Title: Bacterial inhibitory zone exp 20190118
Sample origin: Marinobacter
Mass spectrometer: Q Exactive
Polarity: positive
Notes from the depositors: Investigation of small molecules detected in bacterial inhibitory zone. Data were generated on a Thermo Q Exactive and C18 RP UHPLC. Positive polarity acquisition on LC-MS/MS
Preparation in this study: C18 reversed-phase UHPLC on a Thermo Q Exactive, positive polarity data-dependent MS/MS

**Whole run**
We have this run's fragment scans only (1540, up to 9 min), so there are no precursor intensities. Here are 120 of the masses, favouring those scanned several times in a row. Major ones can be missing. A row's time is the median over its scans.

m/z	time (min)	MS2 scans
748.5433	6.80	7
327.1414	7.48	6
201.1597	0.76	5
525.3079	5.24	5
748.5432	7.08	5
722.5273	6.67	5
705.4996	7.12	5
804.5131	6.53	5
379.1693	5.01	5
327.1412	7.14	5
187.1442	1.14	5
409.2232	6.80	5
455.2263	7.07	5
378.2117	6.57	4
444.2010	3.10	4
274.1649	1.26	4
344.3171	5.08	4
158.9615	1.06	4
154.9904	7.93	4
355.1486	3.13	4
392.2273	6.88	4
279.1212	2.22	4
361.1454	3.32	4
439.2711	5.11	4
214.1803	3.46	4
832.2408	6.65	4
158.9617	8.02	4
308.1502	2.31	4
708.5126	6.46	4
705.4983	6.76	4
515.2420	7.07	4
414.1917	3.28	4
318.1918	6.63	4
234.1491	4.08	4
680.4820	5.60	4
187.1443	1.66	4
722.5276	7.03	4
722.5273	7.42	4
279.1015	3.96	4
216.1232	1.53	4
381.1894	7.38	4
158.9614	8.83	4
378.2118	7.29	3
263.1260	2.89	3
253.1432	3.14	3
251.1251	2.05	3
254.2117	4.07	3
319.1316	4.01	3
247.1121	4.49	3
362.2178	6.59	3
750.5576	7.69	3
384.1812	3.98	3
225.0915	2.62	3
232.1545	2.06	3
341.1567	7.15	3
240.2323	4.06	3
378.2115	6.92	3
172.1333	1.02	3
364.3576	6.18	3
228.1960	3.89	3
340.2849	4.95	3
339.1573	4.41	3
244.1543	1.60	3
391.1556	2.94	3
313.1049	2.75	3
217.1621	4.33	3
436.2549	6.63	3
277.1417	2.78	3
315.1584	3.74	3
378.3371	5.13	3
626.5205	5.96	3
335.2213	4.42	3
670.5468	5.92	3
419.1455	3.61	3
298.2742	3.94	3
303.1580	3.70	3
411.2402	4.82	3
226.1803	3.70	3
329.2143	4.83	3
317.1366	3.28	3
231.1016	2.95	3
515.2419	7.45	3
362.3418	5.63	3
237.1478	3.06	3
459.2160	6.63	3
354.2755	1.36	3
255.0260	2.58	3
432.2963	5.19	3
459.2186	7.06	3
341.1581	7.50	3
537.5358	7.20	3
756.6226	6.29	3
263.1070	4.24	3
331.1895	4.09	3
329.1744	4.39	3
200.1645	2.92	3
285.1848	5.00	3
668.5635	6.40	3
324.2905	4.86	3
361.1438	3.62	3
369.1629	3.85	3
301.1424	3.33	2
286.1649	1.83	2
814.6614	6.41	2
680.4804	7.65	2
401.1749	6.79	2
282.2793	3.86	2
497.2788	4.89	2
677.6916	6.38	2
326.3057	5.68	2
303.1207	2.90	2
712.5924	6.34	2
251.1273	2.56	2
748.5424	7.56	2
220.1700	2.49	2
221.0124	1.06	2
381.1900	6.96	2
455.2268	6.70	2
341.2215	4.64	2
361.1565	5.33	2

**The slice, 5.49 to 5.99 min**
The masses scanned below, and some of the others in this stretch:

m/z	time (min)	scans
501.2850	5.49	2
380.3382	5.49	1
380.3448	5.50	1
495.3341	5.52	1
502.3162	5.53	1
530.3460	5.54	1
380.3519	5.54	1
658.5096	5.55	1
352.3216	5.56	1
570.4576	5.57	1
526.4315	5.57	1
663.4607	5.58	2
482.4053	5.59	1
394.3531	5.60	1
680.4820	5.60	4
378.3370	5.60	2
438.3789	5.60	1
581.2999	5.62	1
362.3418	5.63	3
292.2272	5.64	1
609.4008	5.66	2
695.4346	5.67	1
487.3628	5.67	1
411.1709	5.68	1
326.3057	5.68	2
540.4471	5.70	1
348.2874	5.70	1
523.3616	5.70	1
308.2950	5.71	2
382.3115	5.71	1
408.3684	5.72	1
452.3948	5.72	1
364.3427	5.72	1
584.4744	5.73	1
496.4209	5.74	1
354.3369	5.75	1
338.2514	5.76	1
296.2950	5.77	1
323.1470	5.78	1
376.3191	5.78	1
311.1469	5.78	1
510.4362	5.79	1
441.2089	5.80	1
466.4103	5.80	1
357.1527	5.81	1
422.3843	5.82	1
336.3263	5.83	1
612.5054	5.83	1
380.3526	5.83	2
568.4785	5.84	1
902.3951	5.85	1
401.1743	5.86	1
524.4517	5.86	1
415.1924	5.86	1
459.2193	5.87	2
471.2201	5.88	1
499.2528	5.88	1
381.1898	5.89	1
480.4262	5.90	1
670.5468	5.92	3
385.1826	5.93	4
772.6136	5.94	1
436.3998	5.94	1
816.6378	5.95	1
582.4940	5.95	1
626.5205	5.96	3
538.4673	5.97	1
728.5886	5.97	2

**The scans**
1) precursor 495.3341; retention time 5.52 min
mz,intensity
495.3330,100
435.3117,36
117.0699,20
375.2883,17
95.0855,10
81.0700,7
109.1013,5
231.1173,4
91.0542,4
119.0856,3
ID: Precursor loses C2H4O2 to 435.3117. Low-mass fragments fit 119.0856 C9H11+, 117.0699 C9H9+, 109.1013 C8H13+, 95.0855 C7H11+, 91.0542 C7H7+, 81.0700 C6H9+. Formula candidates: C28H47O7+, score 0.20.

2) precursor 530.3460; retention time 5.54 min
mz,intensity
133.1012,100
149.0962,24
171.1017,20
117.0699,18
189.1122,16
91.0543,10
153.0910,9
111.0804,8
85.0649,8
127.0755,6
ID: Ion C31H48NO6+, likely [M+NH4]+ of C31H44O6; structure open.
Peak assignments: 189.1122 C9H17O4+; 171.1017 C9H15O3+; 153.0910 C9H13O2+; 149.0962 C10H13O+; 133.1012 C10H13+; 127.0755 C7H11O2+; 117.0699 C9H9+; 111.0804 C7H11O+; 91.0543 C7H7+; 85.0649 C5H9O+

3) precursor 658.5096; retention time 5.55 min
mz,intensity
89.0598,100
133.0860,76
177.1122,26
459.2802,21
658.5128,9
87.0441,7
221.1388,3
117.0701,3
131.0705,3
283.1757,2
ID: Ion C33H72NO11+, likely [M+NH4]+ of C33H68O11; structure open. Likely class: Organooxygen compounds.
Peak assignments: 658.5128 C33H72NO11+ precursor; 459.2802 C20H43O11+ (C13H29N lost); 177.1122 C8H17O4+; 133.0860 C6H13O3+; 89.0598 C4H9O2+; 87.0441 C4H7O2+
Possible structures for C33H68O11 [M+NH4]+ (probability): C13-Alcohol-10-ethoxylate, CCCCCCCCCCCCCOCCOCCOCCOCCOCCOCCOCCOCCOCCOCCO: 0.23; CCCCCCCCCCCC(C)OCCOCCOCCOCCOCCOCCOCCOCCOCCOCCO: 0.20; CC(C)CCCCCCCCCCOCCOCCOCCOCCOCCOCCOCCOCCOCCOCCO: 0.05; other: 0.52

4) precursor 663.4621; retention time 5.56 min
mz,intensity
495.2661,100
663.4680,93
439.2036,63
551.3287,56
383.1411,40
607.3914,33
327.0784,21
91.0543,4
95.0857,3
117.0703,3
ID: Comes out with scan 3, and the two masses fit one molecule, C33H68O11, as [M+NH4]+ there and [M+Na]+ here. The ion is then C33H68NaO11+.

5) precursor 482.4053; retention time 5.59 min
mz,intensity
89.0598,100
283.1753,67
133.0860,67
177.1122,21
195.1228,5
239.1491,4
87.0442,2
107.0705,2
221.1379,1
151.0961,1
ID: Ion C25H56NO7+, likely [M+NH4]+ of C25H52O7; structure open. Likely class: Organooxygen compounds.
Peak assignments: 283.1753 C12H27O7+ (C13H29N lost); 195.1228 C8H19O5+
Possible structures for C25H52O7 [M+NH4]+ (probability): CCCCCCCCCCCCCOCCOCCOCCOCCOCCOCCO: 0.27; CCCCCCCCCCCC(C)OCCOCCOCCOCCOCCOCCO (in silico): 0.08; other: 0.65

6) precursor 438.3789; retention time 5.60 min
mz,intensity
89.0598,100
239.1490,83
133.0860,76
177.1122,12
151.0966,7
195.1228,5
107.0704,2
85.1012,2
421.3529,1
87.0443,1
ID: Ion C23H52NO6+, likely [M+NH4]+ of C23H48O6; structure open. Likely class: Organooxygen compounds.
Peak assignments: 239.1490 C10H23O6+ (C13H29N lost); 195.1228 C8H19O5+; 151.0966 C6H15O4+
Possible structures for C23H48O6 [M+NH4]+ (probability): 2-[2-[2-[2-(2-tridecoxyethoxy)ethoxy]ethoxy]ethoxy]ethanol, CCCCCCCCCCCCCOCCOCCOCCOCCOCCO: 0.20; CCCCCCCCCCCC(C)OCCOCCOCCOCCOCCO (in silico): 0.11; other: 0.69

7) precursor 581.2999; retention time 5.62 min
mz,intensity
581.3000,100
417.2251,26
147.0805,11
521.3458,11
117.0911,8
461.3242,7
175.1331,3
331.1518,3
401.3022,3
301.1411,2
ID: No annotation.

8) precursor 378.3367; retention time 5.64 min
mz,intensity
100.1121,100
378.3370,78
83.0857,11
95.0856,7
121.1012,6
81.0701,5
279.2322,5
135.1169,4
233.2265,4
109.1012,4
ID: Ion C24H44NO2+, likely [M+H]+ of C24H43NO2; structure open.
Peak assignments: 378.3370 C24H44NO2+ precursor; 279.2322 C18H31O2+ (C6H13N lost); 135.1169 C10H15+; 121.1012 C9H13+; 100.1121 C6H14N+; 95.0856 C7H11+; 83.0857 C6H11+; 81.0701 C6H9+

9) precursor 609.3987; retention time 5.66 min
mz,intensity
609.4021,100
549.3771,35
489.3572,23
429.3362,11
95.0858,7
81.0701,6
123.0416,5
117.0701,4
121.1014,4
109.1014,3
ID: Precursor loses C2H4O2 to 549.3771, C6H12O6 to 429.3362. Low-mass fragments fit 121.1014 C9H13+, 117.0701 C9H9+, 109.1014 C8H13+, 95.0858 C7H11+, 81.0701 C6H9+. Formula candidates: C34H57O9+, score 0.25.

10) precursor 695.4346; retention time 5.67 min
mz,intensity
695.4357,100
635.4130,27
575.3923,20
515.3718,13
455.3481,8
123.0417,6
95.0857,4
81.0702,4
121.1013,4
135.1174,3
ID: Precursor loses C2H4O2 to 635.4130, C6H12O6 to 515.3718. Low-mass fragments fit 135.1174 C10H15+, 121.1013 C9H13+, 95.0857 C7H11+, 81.0702 C6H9+. Formula candidates: C36H64NaO11+, score 0.11.

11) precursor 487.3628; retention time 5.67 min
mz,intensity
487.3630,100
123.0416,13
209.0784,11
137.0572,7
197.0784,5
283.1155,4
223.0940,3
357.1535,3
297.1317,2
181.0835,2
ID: No annotation.

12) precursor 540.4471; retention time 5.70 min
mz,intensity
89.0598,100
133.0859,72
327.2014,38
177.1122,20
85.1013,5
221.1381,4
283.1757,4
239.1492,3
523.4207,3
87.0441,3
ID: [M+NH4]+ of C28H58O8; a weak lead is CCCCCCCCCCCCCCOCCOCCOCCOCCOCCOCCOCCO or something close to it.
Peak assignments: 327.2014 C14H31O8+; 85.1013 C6H13+

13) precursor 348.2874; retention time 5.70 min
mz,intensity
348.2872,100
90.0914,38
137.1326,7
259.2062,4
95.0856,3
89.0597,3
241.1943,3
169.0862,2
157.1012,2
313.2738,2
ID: Ion C20H39NNaO2+, likely [M+Na]+ of C20H39NO2; structure open. This ion alone may not settle the call.
Peak assignments: 348.2872 C20H39NNaO2+ precursor; 137.1326 C10H17+; 95.0856 C7H11+; 90.0914 C4H12NO+

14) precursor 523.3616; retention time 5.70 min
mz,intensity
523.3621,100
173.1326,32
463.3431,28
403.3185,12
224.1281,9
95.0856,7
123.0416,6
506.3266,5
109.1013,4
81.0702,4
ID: Precursor loses C2H4O2 to 463.3431. Low-mass fragments fit 173.1326 C13H17+, 109.1013 C8H13+, 95.0856 C7H11+, 81.0702 C6H9+.

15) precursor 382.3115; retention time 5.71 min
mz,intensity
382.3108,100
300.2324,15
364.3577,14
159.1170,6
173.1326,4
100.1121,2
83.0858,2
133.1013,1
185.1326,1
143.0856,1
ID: [M+H]+ of C26H39NO; a weak lead is CC(C)c1ccc2c(c1)CCC1C(C)(C(=O)NC3CCCCC3)CCCC21C or something close to it.
Peak assignments: 382.3108 C26H40NO+ precursor; 300.2324 C20H30NO+ (C6H10 lost); 185.1326 C14H17+ (C12H23NO lost); 173.1326 C13H17+; 159.1170 C12H15+; 143.0856 C11H11+; 133.1013 C10H13+; 100.1121 C6H14N+; 83.0858 C6H11+
Possible structures for C26H39NO [M+H]+ (probability): CC(C)c1ccc2c(c1)CCC1C(C)(C(=O)NC3CCCCC3)CCCC21C: 0.37; C=C1CC23CCC4C(C)(C(=O)NC5CCCCC5)CCCC4(C)C2=CCC1C3: 0.12; other: 0.51

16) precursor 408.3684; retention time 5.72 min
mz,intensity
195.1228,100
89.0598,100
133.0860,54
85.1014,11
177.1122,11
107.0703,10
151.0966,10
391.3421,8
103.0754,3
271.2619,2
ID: [M+NH4]+ of C22H46O5; a weak lead is 2-[2-[2-(2-tetradecoxyethoxy)ethoxy]ethoxy]ethanol, CCCCCCCCCCCCCCOCCOCCOCCOCCO or something close to it.
Peak assignments: 391.3421 C22H47O5+ (NH3 lost); 195.1228 C8H19O5+; 151.0966 C6H15O4+; 107.0703 C4H11O3+; 85.1014 C6H13+

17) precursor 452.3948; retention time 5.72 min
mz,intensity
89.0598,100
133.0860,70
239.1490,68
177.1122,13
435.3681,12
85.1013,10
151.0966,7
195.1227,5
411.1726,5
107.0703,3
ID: Likely CCCCCCCCCCCCCCOCCOCCOCCOCCOCCO or a close isomer (C24H50O6, [M+NH4]+).
Peak assignments: 435.3681 C24H51O6+ (NH3 lost); 239.1490 C10H23O6+; 195.1227 C8H19O5+; 151.0966 C6H15O4+; 85.1013 C6H13+

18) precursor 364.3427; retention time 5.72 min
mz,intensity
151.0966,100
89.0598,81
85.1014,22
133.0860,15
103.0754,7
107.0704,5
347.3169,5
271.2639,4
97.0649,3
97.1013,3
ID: [M+NH4]+ of C20H42O4; a weak lead is 2-[2-(2-tetradecoxyethoxy)ethoxy]ethanol, CCCCCCCCCCCCCCOCCOCCOCCO or something close to it.
Peak assignments: 347.3169 C20H43O4+ (NH3 lost); 151.0966 C6H15O4+; 107.0704 C4H11O3+; 103.0754 C5H11O2+; 85.1014 C6H13+

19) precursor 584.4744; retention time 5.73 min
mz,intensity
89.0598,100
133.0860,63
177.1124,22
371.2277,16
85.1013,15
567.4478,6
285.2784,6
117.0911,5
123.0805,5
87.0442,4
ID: [M+NH4]+ of C30H62O9; a weak lead is CCCCCCCCCCCCCCOCCOCCOCCOCCOCCOCCOCCOCCO or something close to it.
Peak assignments: 567.4478 C30H63O9+ (NH3 lost); 371.2277 C16H35O9+; 285.2784 C18H37O2+; 177.1124 C8H17O4+; 133.0860 C6H13O3+; 123.0805 C8H11O+; 117.0911 C6H13O2+; 89.0598 C4H9O2+; 87.0442 C4H7O2+; 85.1013 C6H13+

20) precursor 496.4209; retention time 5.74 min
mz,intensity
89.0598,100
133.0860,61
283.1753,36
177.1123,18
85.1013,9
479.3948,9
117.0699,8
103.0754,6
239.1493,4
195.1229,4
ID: Ion C26H58NO7+, likely [M+NH4]+ of C26H54O7; structure open.
Peak assignments: 479.3948 C26H55O7+ (NH3 lost); 283.1753 C12H27O7+; 117.0699 C9H9+; 103.0754 C5H11O2+; 85.1013 C6H13+

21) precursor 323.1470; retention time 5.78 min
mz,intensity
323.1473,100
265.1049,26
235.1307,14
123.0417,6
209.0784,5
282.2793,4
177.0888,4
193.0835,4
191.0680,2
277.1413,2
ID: Ion C15H24NaO6+, likely [M+Na]+ of C15H24O6; structure open.
Peak assignments: 323.1473 C15H24NaO6+ precursor; 277.1413 C14H22NaO4+ (CH2O2 lost); 235.1307 C12H20NaO3+ (C3H4O3 lost); 209.0784 C9H14NaO4+ (C6H10O2 lost); 193.0835 C9H14NaO3+ (C6H10O3 lost); 191.0680 C9H12NaO3+ (C6H12O3 lost); 177.0888 C9H14NaO2+ (C6H10O4 lost); 123.0417 C5H8NaO2+

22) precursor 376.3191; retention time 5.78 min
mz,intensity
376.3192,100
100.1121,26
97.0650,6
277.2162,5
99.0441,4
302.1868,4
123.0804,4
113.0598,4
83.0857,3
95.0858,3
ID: Tentative composition C22H43NNaO2+. This ion alone may not settle the call.
Peak assignments: 376.3192 C22H43NNaO2+ precursor; 277.2162 C16H30NaO2+ (C6H13N lost); 123.0804 C8H11O+; 113.0598 C6H9O2+; 100.1121 C6H14N+; 99.0441 C5H7O2+; 97.0650 C6H9O+; 95.0858 C7H11+; 83.0857 C6H11+

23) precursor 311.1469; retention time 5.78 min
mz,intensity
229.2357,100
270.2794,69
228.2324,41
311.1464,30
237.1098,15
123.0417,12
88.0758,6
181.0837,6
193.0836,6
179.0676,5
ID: Tentative composition C14H24NaO6+. A better scan would help confirm this. Much of the strong signal is not assigned to this ion.

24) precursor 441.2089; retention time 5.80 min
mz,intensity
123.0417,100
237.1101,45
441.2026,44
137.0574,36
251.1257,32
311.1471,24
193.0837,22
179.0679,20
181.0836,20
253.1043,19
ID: Ion C20H34NaO9+, likely [M+Na]+ of C20H34O9; structure open.
Peak assignments: 253.1043 C11H18NaO5+ (C9H16O4 lost); 193.0837 C9H14NaO3+; 181.0836 C8H14NaO3+; 179.0679 C8H12NaO3+; 137.0574 C6H10NaO2+; 123.0417 C5H8NaO2+

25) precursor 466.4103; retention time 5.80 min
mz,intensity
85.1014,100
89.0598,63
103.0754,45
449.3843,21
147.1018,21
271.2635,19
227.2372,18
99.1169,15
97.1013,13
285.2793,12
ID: Ion C25H56NO6+, likely [M+NH4]+ of C25H52O6; structure open.
Peak assignments: 449.3843 C25H53O6+ (NH3 lost); 227.2372 C15H31O+; 147.1018 C7H15O3+; 103.0754 C5H11O2+; 99.1169 C7H15+; 97.1013 C7H13+; 85.1014 C6H13+
Possible structures for C25H52O6 [M+NH4]+ (probability): CCCCCCCCCCCCOCC(C)OCC(C)OCC(C)OCCOCCO: 0.14; other: 0.86

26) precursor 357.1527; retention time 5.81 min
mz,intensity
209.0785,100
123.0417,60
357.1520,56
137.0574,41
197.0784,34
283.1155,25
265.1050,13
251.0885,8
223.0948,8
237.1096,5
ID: Ion C15H26NaO8+, likely [M+Na]+ of C15H26O8; structure open.
Peak assignments: 357.1520 C15H26NaO8+ precursor; 251.0885 C11H16NaO5+ (C4H10O3 lost); 237.1096 C11H18NaO4+ (C4H8O4 lost); 209.0785 C9H14NaO4+ (C6H12O4 lost); 197.0784 C8H14NaO4+ (C7H12O4 lost); 137.0574 C6H10NaO2+; 123.0417 C5H8NaO2+

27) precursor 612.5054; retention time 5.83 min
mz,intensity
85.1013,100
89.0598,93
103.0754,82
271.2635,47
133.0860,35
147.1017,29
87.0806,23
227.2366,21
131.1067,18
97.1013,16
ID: Tentative composition C32H70NO9+.
Peak assignments: 271.2635 C17H35O2+; 227.2366 C15H31O+; 147.1017 C7H15O3+; 131.1067 C7H15O2+; 103.0754 C5H11O2+; 97.1013 C7H13+; 87.0806 C5H11O+; 85.1013 C6H13+
Possible structures for C32H66O9 [M+NH4]+ (probability): CCCCCCCCCCCCOCC(C)OCC(C)OCC(C)OCC(C)OCCOCCOCCOCCO: 0.10; other: 0.90

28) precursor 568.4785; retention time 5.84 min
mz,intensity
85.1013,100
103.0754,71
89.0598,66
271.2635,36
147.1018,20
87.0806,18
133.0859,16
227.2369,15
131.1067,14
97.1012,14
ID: [M+NH4]+ of C30H62O8; a weak lead is CCCCCCCCCCCCCCOCC(C)OCC(C)OCCOCCOCCOCCOCCO or something close to it. Likely class: Organooxygen compounds.
Peak assignments: 271.2635 C17H35O2+; 227.2369 C15H31O+; 147.1018 C7H15O3+; 131.1067 C7H15O2+; 103.0754 C5H11O2+; 97.1012 C7H13+; 87.0806 C5H11O+; 85.1013 C6H13+

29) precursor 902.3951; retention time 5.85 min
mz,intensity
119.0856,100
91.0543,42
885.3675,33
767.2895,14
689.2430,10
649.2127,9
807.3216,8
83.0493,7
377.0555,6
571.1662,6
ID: Likely CC(C)(c1ccccc1)c1ccc(OP2(=O)OCC3(CO2)COP(=O)(Oc2ccc(C(C)(C)c4ccccc4)cc2C(C)(C)c2ccccc2)OC3)c(C(C)(C)c2ccccc2)c1 (C53H58O8P2, [M+NH4]+).
Peak assignments: 885.3675 C53H59O8P2+ (NH3 lost); 807.3216 C47H53O8P2+ (C6H9N lost); 767.2895 C44H49O8P2+ (C9H13N lost); 689.2430 C38H43O8P2+; 119.0856 C9H11+ (*C(C)(C)c1ccccc1); 91.0543 C7H7+; 83.0493 C5H7O+

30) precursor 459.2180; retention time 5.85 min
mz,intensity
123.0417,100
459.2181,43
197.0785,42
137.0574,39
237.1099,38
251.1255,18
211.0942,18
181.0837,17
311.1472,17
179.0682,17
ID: Reads as magnesium adduct ion (MgC16H38N3O8Cl+).

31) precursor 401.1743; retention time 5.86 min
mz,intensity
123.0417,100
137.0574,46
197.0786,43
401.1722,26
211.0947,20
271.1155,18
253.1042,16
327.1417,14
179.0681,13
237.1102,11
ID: Ion C17H30NaO9+, likely [M+Na]+ of C17H30O9; structure open.
Peak assignments: 253.1042 C11H18NaO5+ (C6H12O4 lost); 237.1102 C11H18NaO4+ (C6H12O5 lost); 197.0786 C8H14NaO4+; 179.0681 C8H12NaO3+; 137.0574 C6H10NaO2+; 123.0417 C5H8NaO2+

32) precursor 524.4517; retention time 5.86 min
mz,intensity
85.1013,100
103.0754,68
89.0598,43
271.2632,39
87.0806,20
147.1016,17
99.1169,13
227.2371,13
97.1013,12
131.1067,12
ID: [M+NH4]+ of C28H58O7; a weak lead is CCCCCCCCCCCCOCC(C)OCC(C)OCC(C)OCC(C)OCCOCCO or something close to it. Likely class: Organooxygen compounds.
Peak assignments: 271.2632 C17H35O2+; 227.2371 C15H31O+; 147.1016 C7H15O3+; 131.1067 C7H15O2+; 103.0754 C5H11O2+; 99.1169 C7H15+; 97.1013 C7H13+; 87.0806 C5H11O+; 85.1013 C6H13+
Possible structures for C28H58O7 [M+NH4]+ (probability): CCCCCCCCCCCCOCC(C)OCC(C)OCC(C)OCC(C)OCCOCCO: 0.27; other: 0.73

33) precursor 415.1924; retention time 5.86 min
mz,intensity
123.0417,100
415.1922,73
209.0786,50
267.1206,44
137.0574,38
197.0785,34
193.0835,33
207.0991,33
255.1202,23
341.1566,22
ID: Tentative composition C18H32NaO9+. This ion alone may not settle the call.
Peak assignments: 415.1922 C18H32NaO9+ precursor; 267.1206 C12H20NaO5+ (C6H12O4 lost); 255.1202 C11H20NaO5+ (C7H12O4 lost); 209.0786 C9H14NaO4+; 207.0991 C10H16NaO3+; 197.0785 C8H14NaO4+; 193.0835 C9H14NaO3+; 137.0574 C6H10NaO2+; 123.0417 C5H8NaO2+

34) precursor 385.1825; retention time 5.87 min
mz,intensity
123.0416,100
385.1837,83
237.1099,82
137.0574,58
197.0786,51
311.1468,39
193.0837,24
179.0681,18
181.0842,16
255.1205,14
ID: Tentative composition C17H30NaO8+.
Peak assignments: 385.1837 C17H30NaO8+ precursor; 255.1205 C11H20NaO5+ (C6H10O3 lost); 237.1099 C11H18NaO4+ (C6H12O4 lost); 197.0786 C8H14NaO4+ (C9H16O4 lost); 193.0837 C9H14NaO3+ (C8H16O5 lost); 181.0842 C8H14NaO3+; 179.0681 C8H12NaO3+; 137.0574 C6H10NaO2+; 123.0416 C5H8NaO2+

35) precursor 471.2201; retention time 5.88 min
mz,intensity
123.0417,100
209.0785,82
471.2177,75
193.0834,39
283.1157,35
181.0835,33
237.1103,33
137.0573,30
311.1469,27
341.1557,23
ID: Tentative composition C21H36NaO10+. This ion alone may not settle the call.
Peak assignments: 471.2177 C21H36NaO10+ precursor; 341.1557 C15H26NaO7+ (C6H10O3 lost); 209.0785 C9H14NaO4+; 193.0834 C9H14NaO3+; 181.0835 C8H14NaO3+; 137.0573 C6H10NaO2+; 123.0417 C5H8NaO2+

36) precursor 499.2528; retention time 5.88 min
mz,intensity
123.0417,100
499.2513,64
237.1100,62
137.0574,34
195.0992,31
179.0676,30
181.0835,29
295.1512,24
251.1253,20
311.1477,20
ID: Tentative composition C23H40NaO10+. A better scan would help confirm this.
Peak assignments: 499.2513 C23H40NaO10+ precursor; 295.1512 C14H24NaO5+; 251.1253 C12H20NaO4+; 237.1100 C11H18NaO4+; 195.0992 C9H16NaO3+; 181.0835 C8H14NaO3+; 179.0676 C8H12NaO3+; 137.0574 C6H10NaO2+; 123.0417 C5H8NaO2+

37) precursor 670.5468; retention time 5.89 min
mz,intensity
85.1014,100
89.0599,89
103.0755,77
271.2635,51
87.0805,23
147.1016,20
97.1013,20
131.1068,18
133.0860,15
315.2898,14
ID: [M+NH4]+ of C35H72O10; a weak lead is CCCCCCCCCCCCOCC(C)OCC(C)OCC(C)OCC(C)OCC(C)OCCOCCOCCOCCO or something close to it.
Peak assignments: 315.2898 C19H39O3+; 271.2635 C17H35O2+; 147.1016 C7H15O3+; 131.1068 C7H15O2+; 103.0755 C5H11O2+; 97.1013 C7H13+; 87.0805 C5H11O+; 85.1014 C6H13+

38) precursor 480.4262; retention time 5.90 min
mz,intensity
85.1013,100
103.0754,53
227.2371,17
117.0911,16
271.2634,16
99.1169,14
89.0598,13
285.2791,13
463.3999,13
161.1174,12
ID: Ion C26H58NO6+, likely [M+NH4]+ of C26H54O6; structure open.
Peak assignments: 463.3999 C26H55O6+ (NH3 lost); 227.2371 C15H31O+; 161.1174 C8H17O3+; 117.0911 C6H13O2+; 103.0754 C5H11O2+; 99.1169 C7H15+; 85.1013 C6H13+
Possible structures for C26H54O6 [M+NH4]+ (probability): CCCCCCCCCCCCOCCOCC(C)OCC(C)OCC(C)OCC(C)O (in silico): 0.10; other: 0.90

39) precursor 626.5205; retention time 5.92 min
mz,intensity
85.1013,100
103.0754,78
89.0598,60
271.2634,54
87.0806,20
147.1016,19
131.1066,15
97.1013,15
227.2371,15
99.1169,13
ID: [M+NH4]+ of C33H68O9; a weak lead is CCCCCCCCCCCCOCC(C)OCC(C)OCC(C)OCC(C)OCC(C)OCCOCCOCCO or something close to it.
Peak assignments: 271.2634 C17H35O2+; 227.2371 C15H31O+; 147.1016 C7H15O3+; 131.1066 C7H15O2+; 103.0754 C5H11O2+; 99.1169 C7H15+; 97.1013 C7H13+; 87.0806 C5H11O+; 85.1013 C6H13+
Possible structures for C33H68O9 [M+NH4]+ (probability): CCCCCCCCCCCCOCC(C)OCC(C)OCC(C)OCC(C)OCC(C)OCCOCCOCCO: 0.27; other: 0.73

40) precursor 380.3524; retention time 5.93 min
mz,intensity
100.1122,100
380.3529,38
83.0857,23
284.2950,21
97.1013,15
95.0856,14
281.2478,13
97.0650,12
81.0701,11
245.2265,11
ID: Ion C24H46NO2+, likely [M+H]+ of C24H45NO2; structure open.
Peak assignments: 380.3529 C24H46NO2+ precursor; 284.2950 C18H38NO+ (C6H8O lost); 281.2478 C18H33O2+ (C6H13N lost); 100.1122 C6H14N+; 97.1013 C7H13+; 97.0650 C6H9O+; 95.0856 C7H11+; 83.0857 C6H11+; 81.0701 C6H9+

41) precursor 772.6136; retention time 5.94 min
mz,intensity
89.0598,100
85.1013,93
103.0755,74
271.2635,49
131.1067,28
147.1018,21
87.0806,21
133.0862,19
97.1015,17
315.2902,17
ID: Tentative composition C40H86NO12+.
Peak assignments: 315.2902 C19H39O3+; 271.2635 C17H35O2+; 147.1018 C7H15O3+; 133.0862 C6H13O3+; 131.1067 C7H15O2+; 103.0755 C5H11O2+; 97.1015 C7H13+; 89.0598 C4H9O2+; 87.0806 C5H11O+; 85.1013 C6H13+
Possible structures for C40H82O12 [M+NH4]+ (probability): CCCCCCCCCCCCOCC(C)OCC(C)OCC(C)OCC(C)OCC(C)OCC(C)OCCOCCOCCOCCOCCO: 0.22; other: 0.78

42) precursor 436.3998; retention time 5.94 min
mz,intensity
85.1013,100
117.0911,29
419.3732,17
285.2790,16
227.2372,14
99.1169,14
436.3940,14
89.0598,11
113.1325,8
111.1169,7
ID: [M+NH4]+ of C24H50O5; a weak lead is 2-[2-[2-(2-hexadecoxyethoxy)ethoxy]ethoxy]ethanol, CCCCCCCCCCCCCCCCOCCOCCOCCOCCO or something close to it.
Peak assignments: 419.3732 C24H51O5+ (NH3 lost); 227.2372 C15H31O+; 117.0911 C6H13O2+; 113.1325 C8H17+; 111.1169 C8H15+; 99.1169 C7H15+; 85.1013 C6H13+
Possible structures for C24H50O5 [M+NH4]+ (probability): 2-[2-[2-(2-hexadecoxyethoxy)ethoxy]ethoxy]ethanol, CCCCCCCCCCCCCCCCOCCOCCOCCOCCO: 0.43; CCCCCCCCCCCCOCC(C)OCC(C)OCC(C)OCC(C)O: 0.08; CCCCCCCCCCCCCCCOCC(C)OCCOCCOCCO (in silico): 0.03; other: 0.46

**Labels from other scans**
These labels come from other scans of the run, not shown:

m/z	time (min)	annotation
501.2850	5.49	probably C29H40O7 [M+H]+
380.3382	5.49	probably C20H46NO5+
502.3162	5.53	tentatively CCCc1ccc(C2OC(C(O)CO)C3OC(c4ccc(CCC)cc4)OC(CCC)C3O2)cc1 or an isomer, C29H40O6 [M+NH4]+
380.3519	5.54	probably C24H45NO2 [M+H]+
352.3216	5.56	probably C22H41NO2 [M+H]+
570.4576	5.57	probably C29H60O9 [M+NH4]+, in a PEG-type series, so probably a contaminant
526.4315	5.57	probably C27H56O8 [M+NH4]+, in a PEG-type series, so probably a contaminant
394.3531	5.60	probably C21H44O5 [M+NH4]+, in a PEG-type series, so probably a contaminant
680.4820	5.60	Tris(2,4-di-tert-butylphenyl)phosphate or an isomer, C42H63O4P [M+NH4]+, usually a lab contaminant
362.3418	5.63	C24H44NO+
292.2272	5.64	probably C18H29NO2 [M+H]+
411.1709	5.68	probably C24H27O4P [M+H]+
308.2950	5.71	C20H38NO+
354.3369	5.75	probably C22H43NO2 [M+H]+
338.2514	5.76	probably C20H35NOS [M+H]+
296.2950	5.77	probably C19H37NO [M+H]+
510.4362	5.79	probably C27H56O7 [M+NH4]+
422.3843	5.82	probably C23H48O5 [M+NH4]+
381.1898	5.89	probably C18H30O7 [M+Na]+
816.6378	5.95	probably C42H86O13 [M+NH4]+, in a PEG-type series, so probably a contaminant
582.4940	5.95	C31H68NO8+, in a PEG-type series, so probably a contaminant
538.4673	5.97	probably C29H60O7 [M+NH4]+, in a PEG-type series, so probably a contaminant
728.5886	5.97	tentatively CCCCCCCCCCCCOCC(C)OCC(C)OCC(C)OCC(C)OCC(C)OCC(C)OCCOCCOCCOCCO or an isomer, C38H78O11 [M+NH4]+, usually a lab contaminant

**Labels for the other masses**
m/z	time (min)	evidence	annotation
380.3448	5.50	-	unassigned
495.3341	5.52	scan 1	unassigned
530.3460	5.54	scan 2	probably C31H44O6 [M+NH4]+
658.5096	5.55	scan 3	probably C33H68O11 [M+NH4]+
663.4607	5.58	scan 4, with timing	probably C33H68NaO11+ (the spectrum may be mixed), though it may just be [M+H]+ of the molecule that gives 680.4820 (Tris(2,4-di-tert-butylphenyl)phosphate or an isomer), usually a lab contaminant
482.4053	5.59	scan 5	probably C25H52O7 [M+NH4]+, in a PEG-type series, so probably a contaminant
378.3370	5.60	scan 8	probably C24H43NO2 [M+H]+
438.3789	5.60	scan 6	probably C23H48O6 [M+NH4]+, in a PEG-type series, so probably a contaminant
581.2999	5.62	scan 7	unassigned
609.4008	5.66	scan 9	unassigned
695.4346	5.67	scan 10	unassigned
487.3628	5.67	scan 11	unassigned
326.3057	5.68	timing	probably [M+H]+ of the molecule that gives 348.2874 (C20H39NO2)
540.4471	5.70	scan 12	tentatively CCCCCCCCCCCCCCOCCOCCOCCOCCOCCOCCOCCO or an isomer, C28H58O8 [M+NH4]+, usually a lab contaminant
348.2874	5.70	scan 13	probably C20H39NO2 [M+Na]+
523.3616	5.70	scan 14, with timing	probably [M+2Na-H]+ of the molecule that gives 496.4209 (C26H54O7), in a PEG-type series, so probably a contaminant
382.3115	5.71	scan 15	tentatively CC(C)c1ccc2c(c1)CCC1C(C)(C(=O)NC3CCCCC3)CCCC21C or an isomer, C26H39NO [M+H]+
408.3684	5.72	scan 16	tentatively 2-[2-[2-(2-tetradecoxyethoxy)ethoxy]ethoxy]ethanol or an isomer, C22H46O5 [M+NH4]+, usually a lab contaminant
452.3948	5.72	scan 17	likely CCCCCCCCCCCCCCOCCOCCOCCOCCOCCO or an isomer, C24H50O6 [M+NH4]+, usually a lab contaminant
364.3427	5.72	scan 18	tentatively 2-[2-(2-tetradecoxyethoxy)ethoxy]ethanol or an isomer, C20H42O4 [M+NH4]+, usually a lab contaminant
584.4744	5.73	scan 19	tentatively CCCCCCCCCCCCCCOCCOCCOCCOCCOCCOCCOCCOCCO or an isomer, C30H62O9 [M+NH4]+, usually a lab contaminant
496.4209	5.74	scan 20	probably C26H54O7 [M+NH4]+, in a PEG-type series, so probably a contaminant
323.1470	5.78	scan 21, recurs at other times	probably C15H24O6 [M+Na]+ (perhaps background, or a peak's tail)
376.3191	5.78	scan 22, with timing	probably [M+Na]+ of the molecule that gives 354.3369 (C22H43NO2)
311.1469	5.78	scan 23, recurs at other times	tentatively C14H24NaO6+ (the spectrum may be mixed) (perhaps background, or a peak's tail)
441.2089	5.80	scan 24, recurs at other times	probably C20H34O9 [M+Na]+ (perhaps background, or a peak's tail)
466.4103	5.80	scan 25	probably C25H52O6 [M+NH4]+
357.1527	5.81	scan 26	probably C15H26O8 [M+Na]+
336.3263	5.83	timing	probably [M+H-H2O]+ of the molecule that gives 354.3369 (C22H43NO2)
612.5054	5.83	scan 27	tentatively C32H70NO9+, in a PEG-type series, so probably a contaminant
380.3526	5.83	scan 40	probably C24H45NO2 [M+H]+
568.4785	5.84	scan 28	tentatively CCCCCCCCCCCCCCOCC(C)OCC(C)OCCOCCOCCOCCOCCO or an isomer, C30H62O8 [M+NH4]+, usually a lab contaminant
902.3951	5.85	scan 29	likely CC(C)(c1ccccc1)c1ccc(OP2(=O)OCC3(CO2)COP(=O)(Oc2ccc(C(C)(C)c4ccccc4)cc2C(C)(C)c2ccccc2)OC3)c(C(C)(C)c2ccccc2)c1, C53H58O8P2 [M+NH4]+, usually a lab contaminant
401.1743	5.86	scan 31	probably C17H30O9 [M+Na]+
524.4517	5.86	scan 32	tentatively CCCCCCCCCCCCOCC(C)OCC(C)OCC(C)OCC(C)OCCOCCO or an isomer, C28H58O7 [M+NH4]+, usually a lab contaminant
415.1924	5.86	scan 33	tentatively C18H32NaO9+
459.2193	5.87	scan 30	probably a magnesium adduct ion
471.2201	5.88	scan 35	tentatively C21H36NaO10+
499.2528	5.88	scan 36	tentatively C23H40NaO10+
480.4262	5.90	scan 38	probably C26H54O6 [M+NH4]+, in a PEG-type series, so probably a contaminant
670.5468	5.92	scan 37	tentatively CCCCCCCCCCCCOCC(C)OCC(C)OCC(C)OCC(C)OCC(C)OCCOCCOCCOCCO or an isomer, C35H72O10 [M+NH4]+, usually a lab contaminant
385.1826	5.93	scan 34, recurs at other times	tentatively C17H30NaO8+ (perhaps background, or a peak's tail)
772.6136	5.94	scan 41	tentatively C40H86NO12+, in a PEG-type series, so probably a contaminant
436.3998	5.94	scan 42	tentatively 2-[2-[2-(2-hexadecoxyethoxy)ethoxy]ethoxy]ethanol or an isomer, C24H50O5 [M+NH4]+, usually a lab contaminant
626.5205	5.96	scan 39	tentatively CCCCCCCCCCCCOCC(C)OCC(C)OCC(C)OCC(C)OCC(C)OCCOCCOCCO or an isomer, C33H68O9 [M+NH4]+, usually a lab contaminant

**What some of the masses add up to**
- At 5.70 min, 2 masses probably come from one molecule, C20H39NO2: 348.2874 [M+Na]+ and 326.3057 [M+H]+.
- At 5.74 min, 2 masses probably come from one molecule, C26H54O7, in a PEG-type series, so probably a contaminant: 496.4209 [M+NH4]+ and 523.3616 [M+2Na-H]+.
- At 5.75 min, 3 masses probably come from one molecule, C22H43NO2: 354.3369 [M+H]+, 376.3191 [M+Na]+ and 336.3263 [M+H-H2O]+.